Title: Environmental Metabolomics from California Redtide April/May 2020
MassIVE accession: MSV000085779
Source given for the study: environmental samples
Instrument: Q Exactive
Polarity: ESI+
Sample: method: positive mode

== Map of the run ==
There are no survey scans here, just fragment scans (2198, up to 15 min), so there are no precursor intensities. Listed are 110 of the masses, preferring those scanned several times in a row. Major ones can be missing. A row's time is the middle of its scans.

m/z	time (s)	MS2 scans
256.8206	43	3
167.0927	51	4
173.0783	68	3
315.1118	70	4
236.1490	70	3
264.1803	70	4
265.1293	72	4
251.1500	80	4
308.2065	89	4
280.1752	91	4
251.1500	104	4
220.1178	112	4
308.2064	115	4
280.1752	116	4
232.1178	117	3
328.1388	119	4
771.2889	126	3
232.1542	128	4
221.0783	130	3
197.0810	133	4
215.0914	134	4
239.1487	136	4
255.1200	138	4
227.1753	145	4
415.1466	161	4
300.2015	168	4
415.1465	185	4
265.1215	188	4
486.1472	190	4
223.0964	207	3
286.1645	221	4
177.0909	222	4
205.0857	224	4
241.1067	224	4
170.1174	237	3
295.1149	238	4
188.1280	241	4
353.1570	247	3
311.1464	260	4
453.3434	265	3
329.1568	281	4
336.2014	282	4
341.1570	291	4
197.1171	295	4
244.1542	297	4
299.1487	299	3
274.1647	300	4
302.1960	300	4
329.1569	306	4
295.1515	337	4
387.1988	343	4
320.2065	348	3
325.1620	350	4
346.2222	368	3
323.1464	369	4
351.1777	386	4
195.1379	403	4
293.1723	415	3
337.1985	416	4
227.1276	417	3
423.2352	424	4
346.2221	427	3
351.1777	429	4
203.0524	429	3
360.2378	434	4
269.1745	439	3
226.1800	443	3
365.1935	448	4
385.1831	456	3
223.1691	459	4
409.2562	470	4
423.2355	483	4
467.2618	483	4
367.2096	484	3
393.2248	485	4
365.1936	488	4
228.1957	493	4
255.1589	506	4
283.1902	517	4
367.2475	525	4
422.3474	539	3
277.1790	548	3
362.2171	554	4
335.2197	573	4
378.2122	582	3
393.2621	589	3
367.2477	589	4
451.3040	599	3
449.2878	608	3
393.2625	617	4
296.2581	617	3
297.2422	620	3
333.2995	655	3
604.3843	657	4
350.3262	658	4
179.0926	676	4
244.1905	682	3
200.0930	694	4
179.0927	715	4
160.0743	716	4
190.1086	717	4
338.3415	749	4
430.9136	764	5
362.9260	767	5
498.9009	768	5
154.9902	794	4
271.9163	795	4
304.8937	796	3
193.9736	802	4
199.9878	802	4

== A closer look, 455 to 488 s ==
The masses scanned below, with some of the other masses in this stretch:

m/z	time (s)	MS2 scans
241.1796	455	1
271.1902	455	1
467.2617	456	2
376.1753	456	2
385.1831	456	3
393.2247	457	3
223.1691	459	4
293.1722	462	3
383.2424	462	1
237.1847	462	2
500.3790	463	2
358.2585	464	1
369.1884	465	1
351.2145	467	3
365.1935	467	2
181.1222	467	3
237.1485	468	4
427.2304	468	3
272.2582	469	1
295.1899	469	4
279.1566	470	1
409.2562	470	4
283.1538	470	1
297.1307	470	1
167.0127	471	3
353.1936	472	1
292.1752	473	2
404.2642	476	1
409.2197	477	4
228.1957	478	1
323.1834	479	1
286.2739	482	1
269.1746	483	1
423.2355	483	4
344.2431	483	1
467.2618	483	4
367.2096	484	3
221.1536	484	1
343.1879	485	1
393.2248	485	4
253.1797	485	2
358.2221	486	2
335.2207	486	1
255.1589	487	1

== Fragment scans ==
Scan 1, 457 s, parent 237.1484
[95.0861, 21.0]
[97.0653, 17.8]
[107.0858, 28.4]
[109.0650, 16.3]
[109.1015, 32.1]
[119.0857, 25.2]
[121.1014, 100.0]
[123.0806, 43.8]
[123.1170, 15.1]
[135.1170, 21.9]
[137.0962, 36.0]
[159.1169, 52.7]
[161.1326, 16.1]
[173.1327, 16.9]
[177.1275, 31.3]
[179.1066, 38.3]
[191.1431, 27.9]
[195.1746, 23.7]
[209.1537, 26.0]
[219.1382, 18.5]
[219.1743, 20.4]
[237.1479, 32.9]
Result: Level 3: related to the [M+H]+ ion of Walleminone, C=C1CC(O)C(O)C(C)C(=O)CC2C1CC2(C)C, with -CH4 (-16.0313 Da). 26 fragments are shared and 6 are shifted. Formula C14H20O3, [M+H]+. The link is tentative.
Peak assignments: m/z 95.0861 C7H11+; m/z 97.0653 C6H9O+; m/z 107.0858 C8H11+; m/z 109.0650 C7H9O+; m/z 109.1015 C8H13+; m/z 119.0857 C9H11+; m/z 123.1170 C9H15+; m/z 135.1170 C10H15+; m/z 159.1169 C12H15+ loss of C2H6O3; m/z 161.1326 C12H17+ loss of C2H4O3; m/z 173.1327 C13H17+ loss of CH2O2 + H2O; m/z 179.1066 C11H15O2+ loss of C3H6O; m/z 219.1382 C14H19O2+ loss of H2O; m/z 237.1479 precursor

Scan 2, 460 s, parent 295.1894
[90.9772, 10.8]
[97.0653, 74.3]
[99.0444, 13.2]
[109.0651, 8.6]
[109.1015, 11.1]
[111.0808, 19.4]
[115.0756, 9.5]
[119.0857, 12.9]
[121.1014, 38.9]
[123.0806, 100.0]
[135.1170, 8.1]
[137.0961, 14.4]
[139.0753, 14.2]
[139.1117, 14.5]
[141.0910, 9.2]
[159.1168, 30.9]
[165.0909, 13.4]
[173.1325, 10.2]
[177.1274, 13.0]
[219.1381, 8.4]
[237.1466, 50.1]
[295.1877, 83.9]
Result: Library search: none. No formula scored well. Fragments with one fitting formula: 173.1325 C13H17+, 159.1168 C12H15+, 141.0910 C8H13O2+, 139.1117 C9H15O+, 135.1170 C10H15+, 119.0857 C9H11+, 115.0756 C6H11O2+, 111.0808 C7H11O+, 109.1015 C8H13+, 109.0651 C7H9O+, 99.0444 C5H7O2+, 97.0653 C6H9O+.

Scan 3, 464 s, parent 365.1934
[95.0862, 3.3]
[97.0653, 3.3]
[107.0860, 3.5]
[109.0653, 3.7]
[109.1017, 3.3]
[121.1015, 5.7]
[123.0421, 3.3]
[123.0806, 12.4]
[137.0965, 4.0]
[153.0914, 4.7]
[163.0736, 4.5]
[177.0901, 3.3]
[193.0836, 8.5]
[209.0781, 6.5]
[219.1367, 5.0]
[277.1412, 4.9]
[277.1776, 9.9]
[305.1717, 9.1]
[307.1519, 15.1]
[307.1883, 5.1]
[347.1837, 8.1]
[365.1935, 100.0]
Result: Ion formula probably C18H30NaO6+. (p = 0.64).
Peak assignments: m/z 95.0862 C7H11+; m/z 97.0653 C6H9O+; m/z 107.0860 C8H11+; m/z 109.0653 C7H9O+; m/z 109.1017 C8H13+; m/z 123.0421 C5H8NaO2+; m/z 153.0914 C9H13O2+; m/z 163.0736 C8H12NaO2+; m/z 193.0836 C9H14NaO3+; m/z 209.0781 C9H14NaO4+; m/z 219.1367 C12H20NaO2+; m/z 277.1412 C14H22NaO4+ loss of C4H8O2; m/z 277.1776 C15H26NaO3+ loss of C3H4O3; m/z 307.1519 C15H24NaO5+ loss of C3H6O; m/z 307.1883 C16H28NaO4+ loss of C2H2O2; m/z 347.1837 C18H28NaO5+ loss of H2O; m/z 365.1935 precursor

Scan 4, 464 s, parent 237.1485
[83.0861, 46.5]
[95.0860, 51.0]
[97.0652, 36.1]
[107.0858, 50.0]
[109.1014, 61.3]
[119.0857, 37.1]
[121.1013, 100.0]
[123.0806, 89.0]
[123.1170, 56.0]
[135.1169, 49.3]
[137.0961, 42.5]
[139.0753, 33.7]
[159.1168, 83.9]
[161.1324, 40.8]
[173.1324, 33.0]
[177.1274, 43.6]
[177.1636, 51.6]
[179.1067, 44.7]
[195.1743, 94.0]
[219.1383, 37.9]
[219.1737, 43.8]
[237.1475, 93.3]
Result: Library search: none. No formula scored well. Mass differences fit H2O to 219.1383, C2H4O2 to 177.1274, CH2O2 + H2O to 173.1324. Fragments with one fitting formula: 173.1324 C13H17+, 161.1324 C12H17+, 159.1168 C12H15+, 135.1169 C10H15+, 123.1170 C9H15+, 119.0857 C9H11+, 109.1014 C8H13+, 107.0858 C8H11+, 97.0652 C6H9O+, 95.0860 C7H11+, 83.0861 C6H11+.

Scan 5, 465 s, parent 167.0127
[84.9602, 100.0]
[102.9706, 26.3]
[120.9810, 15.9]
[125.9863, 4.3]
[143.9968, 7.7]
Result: Reads as inorganic or metal-containing ion. (p = 0.80)

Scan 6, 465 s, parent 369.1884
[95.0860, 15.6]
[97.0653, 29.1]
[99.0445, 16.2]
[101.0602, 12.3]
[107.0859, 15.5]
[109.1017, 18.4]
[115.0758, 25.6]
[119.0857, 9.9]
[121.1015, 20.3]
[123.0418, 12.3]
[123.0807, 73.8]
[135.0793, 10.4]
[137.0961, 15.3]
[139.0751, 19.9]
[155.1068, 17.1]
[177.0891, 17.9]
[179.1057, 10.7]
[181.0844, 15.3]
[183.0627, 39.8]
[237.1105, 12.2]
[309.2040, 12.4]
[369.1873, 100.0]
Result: Ion formula probably C17H30NaO7+. This spectrum alone may not be enough to confirm it. (p = 0.54).
Peak assignments: m/z 95.0860 C7H11+; m/z 97.0653 C6H9O+; m/z 99.0445 C5H7O2+; m/z 101.0602 C5H9O2+; m/z 107.0859 C8H11+; m/z 109.1017 C8H13+; m/z 115.0758 C6H11O2+; m/z 119.0857 C9H11+; m/z 123.0418 C5H8NaO2+; m/z 135.0793 C7H12NaO+; m/z 139.0751 C8H11O2+; m/z 155.1068 C9H15O2+; m/z 177.0891 C9H14NaO2+; m/z 181.0844 C8H14NaO3+; m/z 183.0627 C7H12NaO4+; m/z 237.1105 C11H18NaO4+; m/z 369.1873 precursor

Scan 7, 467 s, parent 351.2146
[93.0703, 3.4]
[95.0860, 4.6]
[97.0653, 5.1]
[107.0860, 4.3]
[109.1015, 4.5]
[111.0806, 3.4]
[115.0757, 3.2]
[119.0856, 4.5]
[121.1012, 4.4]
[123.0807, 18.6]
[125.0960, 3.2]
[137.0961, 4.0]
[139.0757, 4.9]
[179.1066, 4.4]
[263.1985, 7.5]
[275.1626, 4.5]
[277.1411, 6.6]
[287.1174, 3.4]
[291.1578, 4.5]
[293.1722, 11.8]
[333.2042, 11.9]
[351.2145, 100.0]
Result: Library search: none. Tentative formulas, best first: C18H32NaO5+ 0.29. Mass differences fit H2O to 333.2042. Fragments with one fitting formula: 139.0757 C8H11O2+, 125.0960 C8H13O+, 119.0856 C9H11+, 115.0757 C6H11O2+, 111.0806 C7H11O+, 109.1015 C8H13+, 107.0860 C8H11+, 97.0653 C6H9O+, 95.0860 C7H11+, 93.0703 C7H9+.

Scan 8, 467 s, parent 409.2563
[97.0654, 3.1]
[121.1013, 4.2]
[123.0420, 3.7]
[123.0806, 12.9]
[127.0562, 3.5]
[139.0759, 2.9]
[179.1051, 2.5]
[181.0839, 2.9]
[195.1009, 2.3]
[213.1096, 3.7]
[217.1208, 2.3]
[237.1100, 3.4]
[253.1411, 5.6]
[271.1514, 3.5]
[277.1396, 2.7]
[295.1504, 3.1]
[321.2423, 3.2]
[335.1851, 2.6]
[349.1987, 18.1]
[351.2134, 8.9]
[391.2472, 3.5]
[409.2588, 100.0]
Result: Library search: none. No formula scored well. Mass differences fit H2O to 391.2472. Fragments with one fitting formula: 139.0759 C8H11O2+, 97.0654 C6H9O+.

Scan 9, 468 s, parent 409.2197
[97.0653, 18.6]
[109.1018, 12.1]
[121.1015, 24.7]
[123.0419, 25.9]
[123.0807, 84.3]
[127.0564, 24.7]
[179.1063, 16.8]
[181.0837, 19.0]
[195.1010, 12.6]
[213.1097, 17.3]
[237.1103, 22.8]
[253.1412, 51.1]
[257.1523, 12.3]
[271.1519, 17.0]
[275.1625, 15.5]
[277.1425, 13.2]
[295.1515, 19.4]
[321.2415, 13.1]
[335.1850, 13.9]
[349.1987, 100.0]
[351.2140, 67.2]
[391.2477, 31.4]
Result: Ion C20H34NaO7+, likely [M+Na]+ of C20H34O7; structure open. (p = 0.87).
Peak assignments: m/z 97.0653 C6H9O+; m/z 109.1018 C8H13+; m/z 123.0419 C5H8NaO2+; m/z 179.1063 C11H15O2+; m/z 181.0837 C8H14NaO3+; m/z 195.1010 C11H15O3+; m/z 213.1097 C9H18NaO4+; m/z 237.1103 C11H18NaO4+; m/z 253.1412 C12H22NaO4+; m/z 257.1523 C15H22NaO2+; m/z 271.1519 C12H24NaO5+; m/z 275.1625 C15H24NaO3+; m/z 277.1425 C14H22NaO4+; m/z 295.1515 C14H24NaO5+; m/z 321.2415 C18H34NaO3+ loss of C2O4; m/z 349.1987 C18H30NaO5+ loss of C2H4O2; m/z 351.2140 C18H32NaO5+ loss of C2H2O2

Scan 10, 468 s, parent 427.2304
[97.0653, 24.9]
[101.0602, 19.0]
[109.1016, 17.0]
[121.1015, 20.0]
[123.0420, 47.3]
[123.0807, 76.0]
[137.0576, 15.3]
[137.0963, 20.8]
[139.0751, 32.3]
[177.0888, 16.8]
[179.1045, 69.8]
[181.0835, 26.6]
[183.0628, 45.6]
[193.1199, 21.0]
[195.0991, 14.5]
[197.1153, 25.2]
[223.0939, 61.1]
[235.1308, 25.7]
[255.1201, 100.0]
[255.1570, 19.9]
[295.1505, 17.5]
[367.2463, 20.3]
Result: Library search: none. Tentative formulas, best first: C20H36NaO8+ 0.18. Fragments with one fitting formula: 109.1016 C8H13+, 101.0602 C5H9O2+, 97.0653 C6H9O+.

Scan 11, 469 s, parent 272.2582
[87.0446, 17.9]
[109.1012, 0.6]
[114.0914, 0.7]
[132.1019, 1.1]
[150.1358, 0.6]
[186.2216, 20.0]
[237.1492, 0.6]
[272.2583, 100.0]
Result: Likely 3-carboxypropyl-decyl-dimethylazanium, CCCCCCCCCC[N+](C)(C)CCCC(=O)O or a close isomer (C16H34NO2, [M]+). (p = 0.76). Likely class: Fatty Acyls.
Peak assignments: m/z 87.0446 C4H7O2+; m/z 132.1019 C6H14NO2+; m/z 186.2216 C12H28N+ loss of C4H6O2; m/z 272.2583 precursor

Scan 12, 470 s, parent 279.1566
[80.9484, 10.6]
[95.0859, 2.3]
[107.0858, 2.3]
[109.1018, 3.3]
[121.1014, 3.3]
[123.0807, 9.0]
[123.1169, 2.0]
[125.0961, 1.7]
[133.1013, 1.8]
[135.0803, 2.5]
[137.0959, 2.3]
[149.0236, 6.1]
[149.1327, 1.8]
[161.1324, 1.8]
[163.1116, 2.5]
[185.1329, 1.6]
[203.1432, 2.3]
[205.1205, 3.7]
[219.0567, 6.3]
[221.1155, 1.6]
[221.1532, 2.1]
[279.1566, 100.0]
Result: Ion C14H24NaO4+, likely [M+Na]+ of C14H24O4; structure open. Another ion of the same compound would help confirm this. (p = 0.83).
Peak assignments: m/z 95.0859 C7H11+; m/z 107.0858 C8H11+; m/z 109.1018 C8H13+; m/z 123.1169 C9H15+; m/z 125.0961 C8H13O+; m/z 133.1013 C10H13+; m/z 135.0803 C9H11O+; m/z 149.1327 C11H17+; m/z 161.1324 C12H17+; m/z 163.1116 C11H15O+; m/z 185.1329 C14H17+; m/z 203.1432 C14H19O+; m/z 205.1205 C11H18NaO2+ loss of C3H6O2; m/z 221.1155 C11H18NaO3+ loss of C3H6O; m/z 221.1532 C14H21O2+; m/z 279.1566 precursor

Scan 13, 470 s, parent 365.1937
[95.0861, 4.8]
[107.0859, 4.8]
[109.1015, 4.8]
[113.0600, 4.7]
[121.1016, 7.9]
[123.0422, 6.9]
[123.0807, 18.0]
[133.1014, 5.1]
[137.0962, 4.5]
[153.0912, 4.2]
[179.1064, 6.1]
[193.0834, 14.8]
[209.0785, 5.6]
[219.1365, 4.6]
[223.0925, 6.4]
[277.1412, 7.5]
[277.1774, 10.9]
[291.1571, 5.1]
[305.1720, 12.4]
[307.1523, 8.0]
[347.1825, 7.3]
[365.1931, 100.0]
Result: Ion formula probably C18H30NaO6+. (p = 0.64).
Peak assignments: m/z 95.0861 C7H11+; m/z 107.0859 C8H11+; m/z 109.1015 C8H13+; m/z 113.0600 C6H9O2+; m/z 123.0422 C5H8NaO2+; m/z 133.1014 C10H13+; m/z 153.0912 C9H13O2+; m/z 179.1064 C11H15O2+; m/z 193.0834 C9H14NaO3+; m/z 209.0785 C9H14NaO4+; m/z 219.1365 C12H20NaO2+; m/z 277.1412 C14H22NaO4+ loss of C4H8O2; m/z 277.1774 C15H26NaO3+ loss of C3H4O3; m/z 291.1571 C15H24NaO4+ loss of C3H6O2; m/z 305.1720 C16H26NaO4+ loss of C2H4O2; m/z 307.1523 C15H24NaO5+ loss of C3H6O; m/z 365.1931 precursor

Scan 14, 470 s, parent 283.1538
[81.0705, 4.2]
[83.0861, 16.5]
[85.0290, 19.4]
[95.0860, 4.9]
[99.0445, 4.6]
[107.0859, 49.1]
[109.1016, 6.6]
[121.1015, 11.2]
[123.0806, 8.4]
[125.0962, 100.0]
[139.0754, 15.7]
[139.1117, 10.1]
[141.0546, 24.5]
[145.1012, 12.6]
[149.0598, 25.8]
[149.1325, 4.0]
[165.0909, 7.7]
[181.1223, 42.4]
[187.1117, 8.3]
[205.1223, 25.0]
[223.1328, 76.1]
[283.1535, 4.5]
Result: Ion C15H23O5+, likely [M+H]+ of C15H22O5; structure open. (p = 0.89).
Peak assignments: m/z 81.0705 C6H9+; m/z 83.0861 C6H11+; m/z 85.0290 C4H5O2+; m/z 95.0860 C7H11+; m/z 99.0445 C5H7O2+; m/z 107.0859 C8H11+; m/z 109.1016 C8H13+; m/z 125.0962 C8H13O+; m/z 139.0754 C8H11O2+; m/z 139.1117 C9H15O+; m/z 141.0546 C7H9O3+; m/z 145.1012 C11H13+; m/z 149.0598 C9H9O2+; m/z 149.1325 C11H17+; m/z 165.0909 C10H13O2+; m/z 181.1223 C11H17O2+; m/z 187.1117 C13H15O+; m/z 205.1223 C13H17O2+ loss of C2H6O3; m/z 223.1328 C13H19O3+ loss of C2H4O2; m/z 283.1535 precursor

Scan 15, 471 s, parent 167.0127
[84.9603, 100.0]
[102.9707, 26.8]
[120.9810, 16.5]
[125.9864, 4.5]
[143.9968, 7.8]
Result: Reads as inorganic or metal-containing ion. (p = 0.80)

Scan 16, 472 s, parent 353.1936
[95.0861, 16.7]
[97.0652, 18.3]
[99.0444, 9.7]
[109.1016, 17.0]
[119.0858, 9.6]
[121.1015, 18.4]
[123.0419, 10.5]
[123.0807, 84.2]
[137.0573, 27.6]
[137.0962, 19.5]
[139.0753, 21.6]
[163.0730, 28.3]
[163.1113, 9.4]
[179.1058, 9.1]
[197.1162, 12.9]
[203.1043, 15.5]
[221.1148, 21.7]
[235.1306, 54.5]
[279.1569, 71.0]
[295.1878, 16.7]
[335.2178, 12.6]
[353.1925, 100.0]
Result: Ion formula probably C17H30NaO6+. Another ion of the same compound would help confirm this. (p = 0.79).
Peak assignments: m/z 95.0861 C7H11+; m/z 97.0652 C6H9O+; m/z 99.0444 C5H7O2+; m/z 109.1016 C8H13+; m/z 119.0858 C9H11+; m/z 123.0419 C5H8NaO2+; m/z 137.0573 C6H10NaO2+; m/z 139.0753 C8H11O2+; m/z 163.0730 C8H12NaO2+; m/z 163.1113 C11H15O+; m/z 197.1162 C9H18NaO3+; m/z 203.1043 C11H16NaO2+; m/z 221.1148 C11H18NaO3+; m/z 235.1306 C12H20NaO3+; m/z 279.1569 C14H24NaO4+ loss of C3H6O2; m/z 295.1878 C15H28NaO4+ loss of C2H2O2; m/z 353.1925 precursor

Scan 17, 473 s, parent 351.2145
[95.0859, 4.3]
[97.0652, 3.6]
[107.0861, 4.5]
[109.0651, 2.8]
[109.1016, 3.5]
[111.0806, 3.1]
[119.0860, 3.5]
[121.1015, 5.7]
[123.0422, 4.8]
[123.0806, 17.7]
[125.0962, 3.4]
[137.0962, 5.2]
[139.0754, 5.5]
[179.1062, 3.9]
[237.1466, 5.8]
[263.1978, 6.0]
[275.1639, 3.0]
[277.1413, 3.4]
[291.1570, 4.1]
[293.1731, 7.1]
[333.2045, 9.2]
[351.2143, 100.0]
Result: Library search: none. Tentative formulas, best first: C18H32NaO5+ 0.28. Mass differences fit H2O to 333.2045. Fragments with one fitting formula: 125.0962 C8H13O+, 119.0860 C9H11+, 111.0806 C7H11O+, 109.1016 C8H13+, 109.0651 C7H9O+, 107.0861 C8H11+, 97.0652 C6H9O+, 95.0859 C7H11+.

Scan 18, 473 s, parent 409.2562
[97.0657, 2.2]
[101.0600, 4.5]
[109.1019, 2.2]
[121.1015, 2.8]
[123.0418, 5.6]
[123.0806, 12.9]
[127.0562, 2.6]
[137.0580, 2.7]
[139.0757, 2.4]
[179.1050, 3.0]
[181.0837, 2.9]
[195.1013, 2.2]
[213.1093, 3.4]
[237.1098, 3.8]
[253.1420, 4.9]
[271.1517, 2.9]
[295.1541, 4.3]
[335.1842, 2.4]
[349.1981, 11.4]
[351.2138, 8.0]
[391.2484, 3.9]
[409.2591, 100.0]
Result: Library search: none. No formula scored well. Fragments with one fitting formula: 139.0757 C8H11O2+, 101.0600 C5H9O2+.

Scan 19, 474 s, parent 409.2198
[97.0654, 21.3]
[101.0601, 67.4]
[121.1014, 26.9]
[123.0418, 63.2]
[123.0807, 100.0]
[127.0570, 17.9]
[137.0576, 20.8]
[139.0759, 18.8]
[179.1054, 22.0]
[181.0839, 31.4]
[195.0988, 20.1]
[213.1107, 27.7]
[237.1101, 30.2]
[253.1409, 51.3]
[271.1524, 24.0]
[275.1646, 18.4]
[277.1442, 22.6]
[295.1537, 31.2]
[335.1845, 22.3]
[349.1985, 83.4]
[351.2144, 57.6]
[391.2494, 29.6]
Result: Ion C20H34NaO7+, likely [M+Na]+ of C20H34O7; structure open. (p = 0.86).
Peak assignments: m/z 97.0654 C6H9O+; m/z 101.0601 C5H9O2+; m/z 123.0418 C5H8NaO2+; m/z 137.0576 C6H10NaO2+; m/z 139.0759 C8H11O2+; m/z 179.1054 C9H16NaO2+; m/z 181.0839 C8H14NaO3+; m/z 195.0988 C9H16NaO3+; m/z 213.1107 C9H18NaO4+; m/z 237.1101 C11H18NaO4+; m/z 253.1409 C12H22NaO4+; m/z 271.1524 C12H24NaO5+; m/z 275.1646 C17H23O3+; m/z 295.1537 C16H23O5+; m/z 335.1845 C17H28NaO5+ loss of C3H6O2; m/z 349.1985 C18H30NaO5+ loss of C2H4O2; m/z 351.2144 C18H32NaO5+ loss of C2H2O2

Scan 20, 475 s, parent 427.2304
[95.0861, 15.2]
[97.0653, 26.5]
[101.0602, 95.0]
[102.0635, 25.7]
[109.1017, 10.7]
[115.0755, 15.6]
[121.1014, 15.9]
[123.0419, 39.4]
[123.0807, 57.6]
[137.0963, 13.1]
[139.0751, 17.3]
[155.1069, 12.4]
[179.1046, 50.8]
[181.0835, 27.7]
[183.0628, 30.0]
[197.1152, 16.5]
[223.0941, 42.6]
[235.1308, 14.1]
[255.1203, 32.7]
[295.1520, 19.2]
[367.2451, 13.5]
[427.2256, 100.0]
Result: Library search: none. No formula scored well. Fragments with one fitting formula: 155.1069 C9H15O2+, 115.0755 C6H11O2+, 109.1017 C8H13+, 101.0602 C5H9O2+, 97.0653 C6H9O+, 95.0861 C7H11+.

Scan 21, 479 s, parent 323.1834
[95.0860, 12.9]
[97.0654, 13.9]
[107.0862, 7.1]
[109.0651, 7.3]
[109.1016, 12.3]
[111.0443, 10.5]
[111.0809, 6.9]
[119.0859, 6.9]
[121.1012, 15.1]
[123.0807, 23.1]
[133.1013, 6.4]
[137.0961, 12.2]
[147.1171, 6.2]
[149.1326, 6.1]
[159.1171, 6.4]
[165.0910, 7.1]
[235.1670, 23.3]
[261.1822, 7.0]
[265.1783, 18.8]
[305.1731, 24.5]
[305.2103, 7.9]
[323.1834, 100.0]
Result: Ion formula probably C16H28NaO5+. (p = 0.73).
Peak assignments: m/z 95.0860 C7H11+; m/z 97.0654 C6H9O+; m/z 107.0862 C8H11+; m/z 109.0651 C7H9O+; m/z 109.1016 C8H13+; m/z 111.0443 C6H7O2+; m/z 111.0809 C7H11O+; m/z 119.0859 C9H11+; m/z 133.1013 C10H13+; m/z 147.1171 C11H15+; m/z 149.1326 C11H17+; m/z 159.1171 C12H15+; m/z 165.0910 C10H13O2+; m/z 235.1670 C13H24NaO2+ loss of C3H4O3; m/z 261.1822 C15H26NaO2+ loss of CH2O3; m/z 265.1783 C14H26NaO3+ loss of C2H2O2; m/z 305.1731 C16H26NaO4+ loss of H2O; m/z 323.1834 precursor

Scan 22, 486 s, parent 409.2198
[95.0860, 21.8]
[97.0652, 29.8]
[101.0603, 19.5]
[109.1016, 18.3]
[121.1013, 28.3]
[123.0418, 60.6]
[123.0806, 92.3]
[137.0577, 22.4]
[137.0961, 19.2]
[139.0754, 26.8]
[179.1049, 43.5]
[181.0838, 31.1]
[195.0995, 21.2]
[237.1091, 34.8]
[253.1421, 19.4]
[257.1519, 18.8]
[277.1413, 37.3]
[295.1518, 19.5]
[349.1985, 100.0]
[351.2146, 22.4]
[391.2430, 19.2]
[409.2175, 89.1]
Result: Ion C20H34NaO7+, likely [M+Na]+ of C20H34O7; structure open. (p = 0.87).
Peak assignments: m/z 95.0860 C7H11+; m/z 97.0652 C6H9O+; m/z 101.0603 C5H9O2+; m/z 109.1016 C8H13+; m/z 123.0418 C5H8NaO2+; m/z 137.0577 C6H10NaO2+; m/z 139.0754 C8H11O2+; m/z 179.1049 C9H16NaO2+; m/z 181.0838 C8H14NaO3+; m/z 195.0995 C9H16NaO3+; m/z 253.1421 C12H22NaO4+; m/z 257.1519 C15H22NaO2+; m/z 277.1413 C14H22NaO4+; m/z 295.1518 C14H24NaO5+; m/z 349.1985 C18H30NaO5+ loss of C2H4O2; m/z 351.2146 C18H32NaO5+ loss of C2H2O2; m/z 409.2175 precursor

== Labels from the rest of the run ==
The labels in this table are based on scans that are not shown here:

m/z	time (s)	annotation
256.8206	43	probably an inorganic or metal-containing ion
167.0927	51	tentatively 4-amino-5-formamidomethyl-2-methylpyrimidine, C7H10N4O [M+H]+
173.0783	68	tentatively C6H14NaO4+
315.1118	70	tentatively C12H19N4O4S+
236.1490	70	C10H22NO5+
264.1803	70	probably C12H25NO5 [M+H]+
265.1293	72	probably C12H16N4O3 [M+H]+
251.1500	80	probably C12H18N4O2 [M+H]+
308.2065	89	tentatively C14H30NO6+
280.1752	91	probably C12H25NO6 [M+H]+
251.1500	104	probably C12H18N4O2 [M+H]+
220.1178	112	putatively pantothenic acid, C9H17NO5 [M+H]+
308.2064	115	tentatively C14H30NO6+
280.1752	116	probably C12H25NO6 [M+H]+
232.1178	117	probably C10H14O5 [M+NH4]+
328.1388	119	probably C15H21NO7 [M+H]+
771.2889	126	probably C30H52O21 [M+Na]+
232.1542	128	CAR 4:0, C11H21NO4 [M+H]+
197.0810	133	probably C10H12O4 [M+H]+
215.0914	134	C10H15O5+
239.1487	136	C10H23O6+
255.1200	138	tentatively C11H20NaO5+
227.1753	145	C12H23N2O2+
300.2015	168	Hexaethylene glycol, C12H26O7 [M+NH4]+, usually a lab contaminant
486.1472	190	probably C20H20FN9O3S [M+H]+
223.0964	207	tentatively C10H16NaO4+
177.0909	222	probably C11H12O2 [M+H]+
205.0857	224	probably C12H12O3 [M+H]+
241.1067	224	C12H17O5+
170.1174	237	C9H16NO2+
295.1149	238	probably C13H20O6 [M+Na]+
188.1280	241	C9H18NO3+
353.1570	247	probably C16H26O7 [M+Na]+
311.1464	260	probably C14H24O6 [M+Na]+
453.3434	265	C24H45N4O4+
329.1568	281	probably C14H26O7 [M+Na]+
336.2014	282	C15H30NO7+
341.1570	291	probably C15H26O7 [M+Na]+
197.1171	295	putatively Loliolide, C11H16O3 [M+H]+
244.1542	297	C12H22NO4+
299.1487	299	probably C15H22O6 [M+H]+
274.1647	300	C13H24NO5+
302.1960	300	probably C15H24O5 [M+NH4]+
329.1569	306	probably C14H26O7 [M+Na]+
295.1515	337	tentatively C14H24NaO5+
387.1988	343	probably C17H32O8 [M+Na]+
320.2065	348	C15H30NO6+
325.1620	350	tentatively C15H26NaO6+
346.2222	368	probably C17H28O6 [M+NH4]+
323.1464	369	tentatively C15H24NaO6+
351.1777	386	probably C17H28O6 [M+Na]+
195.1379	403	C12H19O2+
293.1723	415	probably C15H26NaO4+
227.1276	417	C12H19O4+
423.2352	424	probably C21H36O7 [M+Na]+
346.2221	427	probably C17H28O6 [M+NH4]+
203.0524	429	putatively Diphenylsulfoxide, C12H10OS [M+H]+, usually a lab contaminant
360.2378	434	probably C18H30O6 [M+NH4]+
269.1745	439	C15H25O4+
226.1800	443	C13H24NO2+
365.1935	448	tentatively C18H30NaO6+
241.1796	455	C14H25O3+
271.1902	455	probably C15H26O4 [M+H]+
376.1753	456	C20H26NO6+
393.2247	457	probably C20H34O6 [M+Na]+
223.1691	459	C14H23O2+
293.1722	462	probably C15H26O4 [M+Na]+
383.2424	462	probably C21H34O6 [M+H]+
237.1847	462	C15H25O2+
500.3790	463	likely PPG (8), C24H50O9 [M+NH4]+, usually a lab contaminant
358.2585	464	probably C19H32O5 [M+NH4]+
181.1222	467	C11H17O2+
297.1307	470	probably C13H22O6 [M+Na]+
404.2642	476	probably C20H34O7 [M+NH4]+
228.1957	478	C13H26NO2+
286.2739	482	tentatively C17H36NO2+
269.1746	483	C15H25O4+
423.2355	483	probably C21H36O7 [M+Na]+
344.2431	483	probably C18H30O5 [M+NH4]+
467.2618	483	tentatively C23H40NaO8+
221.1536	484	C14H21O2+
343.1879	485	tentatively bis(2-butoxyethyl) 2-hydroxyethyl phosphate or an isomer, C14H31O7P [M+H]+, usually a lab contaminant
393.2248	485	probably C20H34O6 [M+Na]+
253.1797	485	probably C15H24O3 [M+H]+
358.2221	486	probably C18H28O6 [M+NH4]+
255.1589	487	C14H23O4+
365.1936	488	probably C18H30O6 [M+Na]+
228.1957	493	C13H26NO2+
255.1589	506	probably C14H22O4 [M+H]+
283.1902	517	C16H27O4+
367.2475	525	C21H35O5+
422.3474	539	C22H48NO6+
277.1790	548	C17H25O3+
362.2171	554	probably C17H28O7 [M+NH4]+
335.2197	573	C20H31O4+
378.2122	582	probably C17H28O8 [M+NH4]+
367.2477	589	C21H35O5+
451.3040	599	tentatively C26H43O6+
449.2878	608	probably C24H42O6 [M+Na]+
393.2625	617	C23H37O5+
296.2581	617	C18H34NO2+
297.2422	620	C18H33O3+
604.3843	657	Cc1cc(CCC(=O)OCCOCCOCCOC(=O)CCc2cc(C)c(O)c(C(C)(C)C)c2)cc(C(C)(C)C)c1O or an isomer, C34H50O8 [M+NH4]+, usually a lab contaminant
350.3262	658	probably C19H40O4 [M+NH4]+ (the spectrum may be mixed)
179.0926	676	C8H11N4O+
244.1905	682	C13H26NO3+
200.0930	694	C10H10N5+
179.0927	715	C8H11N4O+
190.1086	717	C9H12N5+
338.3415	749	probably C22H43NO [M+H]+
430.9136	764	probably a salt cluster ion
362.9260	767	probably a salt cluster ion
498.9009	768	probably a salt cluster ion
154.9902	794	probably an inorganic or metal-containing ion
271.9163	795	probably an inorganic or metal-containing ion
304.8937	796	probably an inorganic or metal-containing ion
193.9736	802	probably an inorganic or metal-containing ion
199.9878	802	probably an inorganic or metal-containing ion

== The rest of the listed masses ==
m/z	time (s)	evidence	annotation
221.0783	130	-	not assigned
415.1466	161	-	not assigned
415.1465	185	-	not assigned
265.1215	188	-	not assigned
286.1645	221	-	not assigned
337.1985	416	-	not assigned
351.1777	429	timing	probably [M+Na]+ of the molecule that gives 346.2221 (C17H28O6)
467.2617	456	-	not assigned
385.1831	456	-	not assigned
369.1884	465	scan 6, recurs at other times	tentatively C17H30NaO7+ (perhaps background, or a peak's tail)
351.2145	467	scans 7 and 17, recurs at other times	not assigned (perhaps background, or a peak's tail)
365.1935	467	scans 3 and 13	tentatively C18H30NaO6+
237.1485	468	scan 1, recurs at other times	probably C14H20O3 [M+H]+ (perhaps background, or a peak's tail)
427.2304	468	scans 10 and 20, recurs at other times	not assigned (perhaps background, or a peak's tail)
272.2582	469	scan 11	likely 3-carboxypropyl-decyl-dimethylazanium or an isomer, C16H34NO2 [M]+, usually a lab contaminant
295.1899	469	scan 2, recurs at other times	not assigned (perhaps background, or a peak's tail)
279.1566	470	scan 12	probably C14H24O4 [M+Na]+
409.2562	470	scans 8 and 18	not assigned
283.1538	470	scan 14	probably C15H22O5 [M+H]+
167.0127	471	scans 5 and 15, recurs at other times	probably an inorganic or metal-containing ion (perhaps background, or a peak's tail)
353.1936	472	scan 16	tentatively C17H30NaO6+
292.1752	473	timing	probably [M+NH4]+ of the molecule that gives 297.1307 (C13H22O6)
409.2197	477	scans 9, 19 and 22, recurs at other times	probably C20H34O7 [M+Na]+ (perhaps background, or a peak's tail)
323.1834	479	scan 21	tentatively C16H28NaO5+
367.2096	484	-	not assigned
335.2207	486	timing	probably [M+H-2H2O]+ of the molecule that gives 393.2248 (C20H34O6)
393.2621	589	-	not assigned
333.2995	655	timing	probably [M+H]+ of the molecule that gives 350.3262 (C19H40O4)
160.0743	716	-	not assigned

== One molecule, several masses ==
- At 427 s, 2 masses probably come from one molecule, C17H28O6: 346.2221 [M+NH4]+ and 351.1777 [M+Na]+.
- At 470 s, 2 masses probably come from one molecule, C13H22O6: 297.1307 [M+Na]+ and 292.1752 [M+NH4]+.
- At 485 s, 2 masses probably come from one molecule, C20H34O6: 393.2248 [M+Na]+ and 335.2207 [M+H-2H2O]+.
- At 658 s, 2 masses probably come from one molecule, C19H40O4: 350.3262 [M+NH4]+ and 333.2995 [M+H]+.